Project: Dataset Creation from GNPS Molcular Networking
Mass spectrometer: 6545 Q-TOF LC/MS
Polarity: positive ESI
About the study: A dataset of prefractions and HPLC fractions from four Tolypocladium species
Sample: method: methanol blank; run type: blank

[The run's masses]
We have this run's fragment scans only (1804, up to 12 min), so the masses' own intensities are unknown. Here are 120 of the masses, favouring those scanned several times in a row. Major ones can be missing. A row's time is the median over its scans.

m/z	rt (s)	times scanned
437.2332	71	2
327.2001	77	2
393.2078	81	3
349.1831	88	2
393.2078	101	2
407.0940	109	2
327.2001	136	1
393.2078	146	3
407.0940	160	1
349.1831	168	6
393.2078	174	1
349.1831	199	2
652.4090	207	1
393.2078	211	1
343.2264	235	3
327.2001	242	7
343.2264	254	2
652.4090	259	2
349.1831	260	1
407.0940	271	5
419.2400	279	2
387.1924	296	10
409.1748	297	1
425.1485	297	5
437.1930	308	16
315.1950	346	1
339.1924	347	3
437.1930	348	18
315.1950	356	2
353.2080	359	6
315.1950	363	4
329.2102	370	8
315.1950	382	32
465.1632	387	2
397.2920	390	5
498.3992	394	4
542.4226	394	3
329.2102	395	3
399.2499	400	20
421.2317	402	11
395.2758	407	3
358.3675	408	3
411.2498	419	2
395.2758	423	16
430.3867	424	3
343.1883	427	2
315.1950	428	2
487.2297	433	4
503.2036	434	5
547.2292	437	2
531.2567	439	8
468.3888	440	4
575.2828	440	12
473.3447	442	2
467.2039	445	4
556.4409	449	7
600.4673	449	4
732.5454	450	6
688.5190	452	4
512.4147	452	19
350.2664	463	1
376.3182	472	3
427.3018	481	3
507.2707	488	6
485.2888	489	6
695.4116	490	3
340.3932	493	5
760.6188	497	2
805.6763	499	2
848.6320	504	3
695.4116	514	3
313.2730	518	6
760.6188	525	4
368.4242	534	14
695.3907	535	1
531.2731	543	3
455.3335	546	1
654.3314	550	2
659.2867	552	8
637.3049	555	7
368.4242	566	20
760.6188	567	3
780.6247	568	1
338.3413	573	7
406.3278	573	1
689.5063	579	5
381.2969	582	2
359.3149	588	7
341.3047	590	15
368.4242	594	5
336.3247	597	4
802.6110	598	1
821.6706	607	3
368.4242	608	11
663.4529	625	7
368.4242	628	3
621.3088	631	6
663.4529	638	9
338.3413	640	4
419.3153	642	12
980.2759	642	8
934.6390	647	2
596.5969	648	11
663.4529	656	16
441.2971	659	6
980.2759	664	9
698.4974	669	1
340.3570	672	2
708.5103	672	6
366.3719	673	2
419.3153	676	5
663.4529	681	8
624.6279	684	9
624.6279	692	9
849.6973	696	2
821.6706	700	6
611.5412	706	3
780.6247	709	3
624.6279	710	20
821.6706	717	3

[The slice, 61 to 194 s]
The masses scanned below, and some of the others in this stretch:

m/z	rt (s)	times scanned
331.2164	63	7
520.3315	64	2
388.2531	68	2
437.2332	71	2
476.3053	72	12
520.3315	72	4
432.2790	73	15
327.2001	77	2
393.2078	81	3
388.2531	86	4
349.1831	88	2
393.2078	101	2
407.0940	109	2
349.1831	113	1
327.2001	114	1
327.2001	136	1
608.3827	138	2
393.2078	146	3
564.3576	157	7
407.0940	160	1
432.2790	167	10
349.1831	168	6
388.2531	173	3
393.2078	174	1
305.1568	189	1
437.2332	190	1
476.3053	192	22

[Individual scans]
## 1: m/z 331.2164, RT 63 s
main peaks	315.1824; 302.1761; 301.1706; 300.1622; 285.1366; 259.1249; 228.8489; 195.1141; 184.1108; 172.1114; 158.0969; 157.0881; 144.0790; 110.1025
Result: Ion formula probably C23H27N2+. Much of the strong signal is not assigned to this ion.

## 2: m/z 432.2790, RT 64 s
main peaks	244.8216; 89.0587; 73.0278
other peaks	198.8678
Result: Likely Nonaethylene glycol, OCCOCCOCCOCCOCCOCCOCCOCCOCCO (C18H38O10, [M+NH4]+). This scan alone may not settle the call. Estimated probability 0.72.
Ranked candidates for C18H38O10 [M+NH4]+: 0.72 Nonaethylene glycol, OCCOCCOCCOCCOCCOCCOCCOCCOCCO; 0.28 not listed
Annotated peaks: 73.0278: C3H5O2+; 89.0587: C4H9O2+ from *CCOCCO

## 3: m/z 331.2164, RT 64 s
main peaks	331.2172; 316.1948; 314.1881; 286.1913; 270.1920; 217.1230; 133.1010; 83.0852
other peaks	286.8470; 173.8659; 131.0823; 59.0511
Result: Ion formula probably C23H27N2+. Estimated probability 0.82.
Ranked candidates for C23H26N2 [M+H]+: 0.29 Leucomalachite green, CN(C)c1ccc(C(c2ccccc2)c2ccc(N(C)C)cc2)cc1; 0.03 CN1c2ccc(Nc3ccccc3)cc2C2=C(CCC2)C12CCCC2; 0.68 not listed
Annotated peaks: 83.0852: C6H11+; 133.1010: C10H13+; 314.1881: C23H24N+ (loss of NH3); 316.1948: C22H24N2+•; 331.2172: precursor

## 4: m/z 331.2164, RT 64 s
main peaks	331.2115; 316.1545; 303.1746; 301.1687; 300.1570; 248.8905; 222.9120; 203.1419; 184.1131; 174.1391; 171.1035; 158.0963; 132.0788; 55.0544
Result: Ranked ion formulas (unconfirmed): C23H27N2+, score 0.50. Low-mass fragments fit 158.0963 C11H12N+, 55.0544 C4H7+.

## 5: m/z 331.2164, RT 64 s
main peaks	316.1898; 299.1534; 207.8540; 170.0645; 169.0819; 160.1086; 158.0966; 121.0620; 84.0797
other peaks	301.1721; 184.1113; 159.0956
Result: Ion formula probably C23H27N2+. Much of the strong signal is not assigned to this ion.

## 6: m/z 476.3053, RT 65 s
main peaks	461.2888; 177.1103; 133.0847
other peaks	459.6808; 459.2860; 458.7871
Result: Ion formula C20H46NO11+; adduct and structure open. This scan alone may not settle the call. Much of the strong signal is not assigned to this ion.

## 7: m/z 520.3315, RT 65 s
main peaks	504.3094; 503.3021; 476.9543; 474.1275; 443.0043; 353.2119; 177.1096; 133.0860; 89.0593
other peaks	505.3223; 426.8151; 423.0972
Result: Ion formula C22H50NO12+; adduct and structure open. This scan alone may not settle the call.

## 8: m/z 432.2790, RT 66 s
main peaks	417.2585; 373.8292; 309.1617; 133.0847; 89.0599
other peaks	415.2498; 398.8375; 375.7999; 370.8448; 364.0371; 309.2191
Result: Ion formula probably C18H42NO10+. This scan alone may not settle the call. Estimated probability 0.78.
Annotated peaks: 89.0599: C4H9O2+; 133.0847: C6H13O3+

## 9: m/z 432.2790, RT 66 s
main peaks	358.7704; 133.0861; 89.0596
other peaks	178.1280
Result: Ion formula probably C18H42NO10+. This scan alone may not settle the call. Estimated probability 0.79.
Annotated peaks: 89.0596: C4H9O2+; 133.0861: C6H13O3+

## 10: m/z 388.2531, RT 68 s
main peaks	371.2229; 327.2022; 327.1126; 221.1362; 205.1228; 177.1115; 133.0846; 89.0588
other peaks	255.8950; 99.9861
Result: Ion formula C16H38NO9+; adduct and structure open. This scan alone may not settle the call.

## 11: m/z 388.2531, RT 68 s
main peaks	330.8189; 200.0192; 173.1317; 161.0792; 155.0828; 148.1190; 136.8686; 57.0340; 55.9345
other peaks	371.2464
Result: Ion formula C16H38NO9+; adduct and structure open. This scan alone may not settle the call.

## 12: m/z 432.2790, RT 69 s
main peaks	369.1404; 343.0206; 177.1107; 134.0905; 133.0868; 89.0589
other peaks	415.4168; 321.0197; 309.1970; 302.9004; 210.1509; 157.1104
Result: Ion formula probably C18H42NO10+. This scan alone may not settle the call.

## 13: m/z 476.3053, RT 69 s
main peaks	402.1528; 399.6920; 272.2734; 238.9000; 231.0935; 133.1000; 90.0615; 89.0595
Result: Ion formula probably C20H46NO11+. This scan alone may not settle the call. Much of the strong signal is not assigned to this ion.

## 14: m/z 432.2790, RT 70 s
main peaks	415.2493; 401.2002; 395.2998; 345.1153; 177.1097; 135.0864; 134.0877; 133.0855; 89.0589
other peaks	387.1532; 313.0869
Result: Ion formula probably C18H42NO10+. This scan alone may not settle the call.

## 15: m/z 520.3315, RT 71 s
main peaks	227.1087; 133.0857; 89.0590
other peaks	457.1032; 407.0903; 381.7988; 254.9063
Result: Likely undecaethylene glycol, OCCOCCOCCOCCOCCOCCOCCOCCOCCOCCOCCO (C22H46O12, [M+NH4]+). Estimated probability 0.83.
Ranked candidates for C22H46O12 [M+NH4]+: 0.83 undecaethylene glycol, OCCOCCOCCOCCOCCOCCOCCOCCOCCOCCOCCO; 0.17 not listed
Annotated peaks: 89.0590: C4H9O2+ from *CCOCCO; 133.0857: C6H13O3+ from *CCOCCOCCO

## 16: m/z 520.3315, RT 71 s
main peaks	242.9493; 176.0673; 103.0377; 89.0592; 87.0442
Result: Likely undecaethylene glycol, OCCOCCOCCOCCOCCOCCOCCOCCOCCOCCOCCO (C22H46O12, [M+NH4]+). Estimated probability 0.83.
Ranked candidates for C22H46O12 [M+NH4]+: 0.83 undecaethylene glycol, OCCOCCOCCOCCOCCOCCOCCOCCOCCOCCOCCO; 0.17 not listed
Annotated peaks: 87.0442: C4H7O2+; 89.0592: C4H9O2+ from *CCOCCO

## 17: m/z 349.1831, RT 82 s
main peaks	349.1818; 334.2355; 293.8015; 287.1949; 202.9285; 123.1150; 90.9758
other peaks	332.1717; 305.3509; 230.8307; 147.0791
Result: Ion formula probably C14H30NaO8+. This ion alone may not settle the call.

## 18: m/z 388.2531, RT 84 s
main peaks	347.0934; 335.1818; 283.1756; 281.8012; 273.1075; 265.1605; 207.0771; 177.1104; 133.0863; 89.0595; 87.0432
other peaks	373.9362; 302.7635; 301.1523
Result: Likely Octaethylene glycol, OCCOCCOCCOCCOCCOCCOCCOCCO (C16H34O9, [M+NH4]+). Much of the strong signal is not assigned to this ion.

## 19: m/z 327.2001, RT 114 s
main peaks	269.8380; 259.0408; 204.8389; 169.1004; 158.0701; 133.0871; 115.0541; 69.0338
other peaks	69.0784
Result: Low-mass fragments fit 115.0541 C9H7+, 69.0338 C4H5O+.

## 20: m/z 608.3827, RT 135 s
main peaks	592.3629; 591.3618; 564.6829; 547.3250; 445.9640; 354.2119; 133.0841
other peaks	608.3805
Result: Ion formula C26H58NO14+; adduct and structure open. This scan alone may not settle the call.

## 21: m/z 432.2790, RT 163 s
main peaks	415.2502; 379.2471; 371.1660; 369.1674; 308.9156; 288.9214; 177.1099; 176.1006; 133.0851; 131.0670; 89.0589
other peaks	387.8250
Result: Ion formula C18H42NO10+; adduct and structure open. This scan alone may not settle the call. Much of the strong signal is not assigned to this ion.

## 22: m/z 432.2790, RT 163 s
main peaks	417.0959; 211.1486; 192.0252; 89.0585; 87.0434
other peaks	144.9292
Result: Ion formula probably C18H42NO10+. This scan alone may not settle the call. Estimated probability 0.72.
Annotated peaks: 87.0434: C4H7O2+; 211.1486: C16H19+

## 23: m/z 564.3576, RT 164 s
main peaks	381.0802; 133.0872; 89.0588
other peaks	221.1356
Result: [M+NH4]+ of C24H50O13; best candidate, uncertain: dodecaethylene glycol, OCCOCCOCCOCCOCCOCCOCCOCCOCCOCCOCCOCCO. Estimated probability 0.65. Likely class: Organooxygen compounds.
Ranked candidates for C24H50O13 [M+NH4]+: 0.65 dodecaethylene glycol, OCCOCCOCCOCCOCCOCCOCCOCCOCCOCCOCCOCCO; 0.35 not listed
Annotated peaks: 89.0588: C4H9O2+

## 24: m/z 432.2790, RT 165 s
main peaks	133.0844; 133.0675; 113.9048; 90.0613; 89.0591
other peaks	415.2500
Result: Ion formula C18H42NO10+; adduct and structure open. This scan alone may not settle the call. Much of the strong signal is not assigned to this ion.

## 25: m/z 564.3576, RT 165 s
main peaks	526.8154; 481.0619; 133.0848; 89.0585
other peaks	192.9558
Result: Ion formula probably C24H54NO13+. This scan alone may not settle the call.

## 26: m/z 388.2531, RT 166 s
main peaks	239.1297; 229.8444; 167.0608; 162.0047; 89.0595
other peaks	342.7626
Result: Likely Octaethylene glycol, OCCOCCOCCOCCOCCOCCOCCOCCO (C16H34O9, [M+NH4]+).

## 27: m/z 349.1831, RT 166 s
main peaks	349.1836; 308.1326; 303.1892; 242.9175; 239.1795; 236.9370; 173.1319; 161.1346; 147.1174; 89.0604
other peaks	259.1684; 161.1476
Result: [M+H]+ of C20H28O3S; best candidate, uncertain: ethyl dibunate, CCOS(=O)(=O)c1cc(C(C)(C)C)cc2cc(C(C)(C)C)ccc12. Estimated probability 0.52.
Ranked candidates for C20H28O3S [M+H]+: 0.52 ethyl dibunate, CCOS(=O)(=O)c1cc(C(C)(C)C)cc2cc(C(C)(C)C)ccc12; 0.48 not listed
Annotated peaks: 147.1174: C11H15+; 173.1319: C13H17+; 239.1795: C18H23+; 259.1684: C17H23O2+ (loss of C3H6OS); 349.1836: precursor

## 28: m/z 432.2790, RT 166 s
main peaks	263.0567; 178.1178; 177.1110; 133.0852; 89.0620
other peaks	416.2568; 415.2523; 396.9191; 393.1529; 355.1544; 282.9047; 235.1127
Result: [M+NH4]+ of C18H38O10; best candidate, uncertain: Nonaethylene glycol, OCCOCCOCCOCCOCCOCCOCCOCCOCCO. Estimated probability 0.53. Likely class: Organooxygen compounds.
Ranked candidates for C18H38O10 [M+NH4]+: 0.53 Nonaethylene glycol, OCCOCCOCCOCCOCCOCCOCCOCCOCCO; 0.47 not listed
Annotated peaks: 133.0852: C6H13O3+; 177.1110: C8H17O4+; 415.2523: C18H39O10+ (loss of NH3)

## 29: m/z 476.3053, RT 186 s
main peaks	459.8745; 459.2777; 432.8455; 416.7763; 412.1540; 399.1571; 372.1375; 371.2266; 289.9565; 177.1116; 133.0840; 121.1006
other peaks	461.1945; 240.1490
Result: Ion formula probably C20H46NO11+. Much of the strong signal is not assigned to this ion.

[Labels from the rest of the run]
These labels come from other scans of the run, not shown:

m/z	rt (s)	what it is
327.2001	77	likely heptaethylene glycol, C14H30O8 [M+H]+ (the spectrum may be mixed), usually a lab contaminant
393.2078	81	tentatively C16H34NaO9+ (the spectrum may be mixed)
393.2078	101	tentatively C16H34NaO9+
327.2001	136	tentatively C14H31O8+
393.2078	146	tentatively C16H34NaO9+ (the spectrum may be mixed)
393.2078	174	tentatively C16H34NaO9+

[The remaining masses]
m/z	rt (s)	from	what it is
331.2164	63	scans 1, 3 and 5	tentatively C23H27N2+ (the spectrum may be mixed)
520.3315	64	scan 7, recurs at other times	probably C22H50NO12+ (perhaps background, or a peak's tail)
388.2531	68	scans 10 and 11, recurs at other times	probably C16H38NO9+ (perhaps background, or a peak's tail)
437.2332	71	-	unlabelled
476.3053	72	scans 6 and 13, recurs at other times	probably C20H46NO11+ (the spectrum may be mixed) (perhaps background, or a peak's tail)
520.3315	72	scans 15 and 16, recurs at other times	likely undecaethylene glycol, C22H46O12 [M+NH4]+, usually a lab contaminant (perhaps background, or a peak's tail)
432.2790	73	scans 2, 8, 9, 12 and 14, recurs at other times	likely Nonaethylene glycol, C18H38O10 [M+NH4]+, usually a lab contaminant (perhaps background, or a peak's tail)
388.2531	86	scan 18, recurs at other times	likely Octaethylene glycol, C16H34O9 [M+NH4]+ (the spectrum may be mixed), usually a lab contaminant (perhaps background, or a peak's tail)
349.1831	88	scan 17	tentatively C14H30NaO8+
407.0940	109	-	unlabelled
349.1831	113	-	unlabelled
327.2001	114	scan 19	unlabelled
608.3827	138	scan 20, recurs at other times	probably C26H58NO14+ (perhaps background, or a peak's tail)
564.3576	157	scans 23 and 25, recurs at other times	tentatively dodecaethylene glycol, C24H50O13 [M+NH4]+, usually a lab contaminant (perhaps background, or a peak's tail)
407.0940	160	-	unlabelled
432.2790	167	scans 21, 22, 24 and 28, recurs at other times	tentatively Nonaethylene glycol, C18H38O10 [M+NH4]+, usually a lab contaminant (perhaps background, or a peak's tail)
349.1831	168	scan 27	tentatively ethyl dibunate, C20H28O3S [M+H]+
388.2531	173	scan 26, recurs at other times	likely Octaethylene glycol, C16H34O9 [M+NH4]+, usually a lab contaminant (perhaps background, or a peak's tail)
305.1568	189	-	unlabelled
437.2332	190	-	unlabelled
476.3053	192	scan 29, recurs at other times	tentatively C20H46NO11+ (the spectrum may be mixed) (perhaps background, or a peak's tail)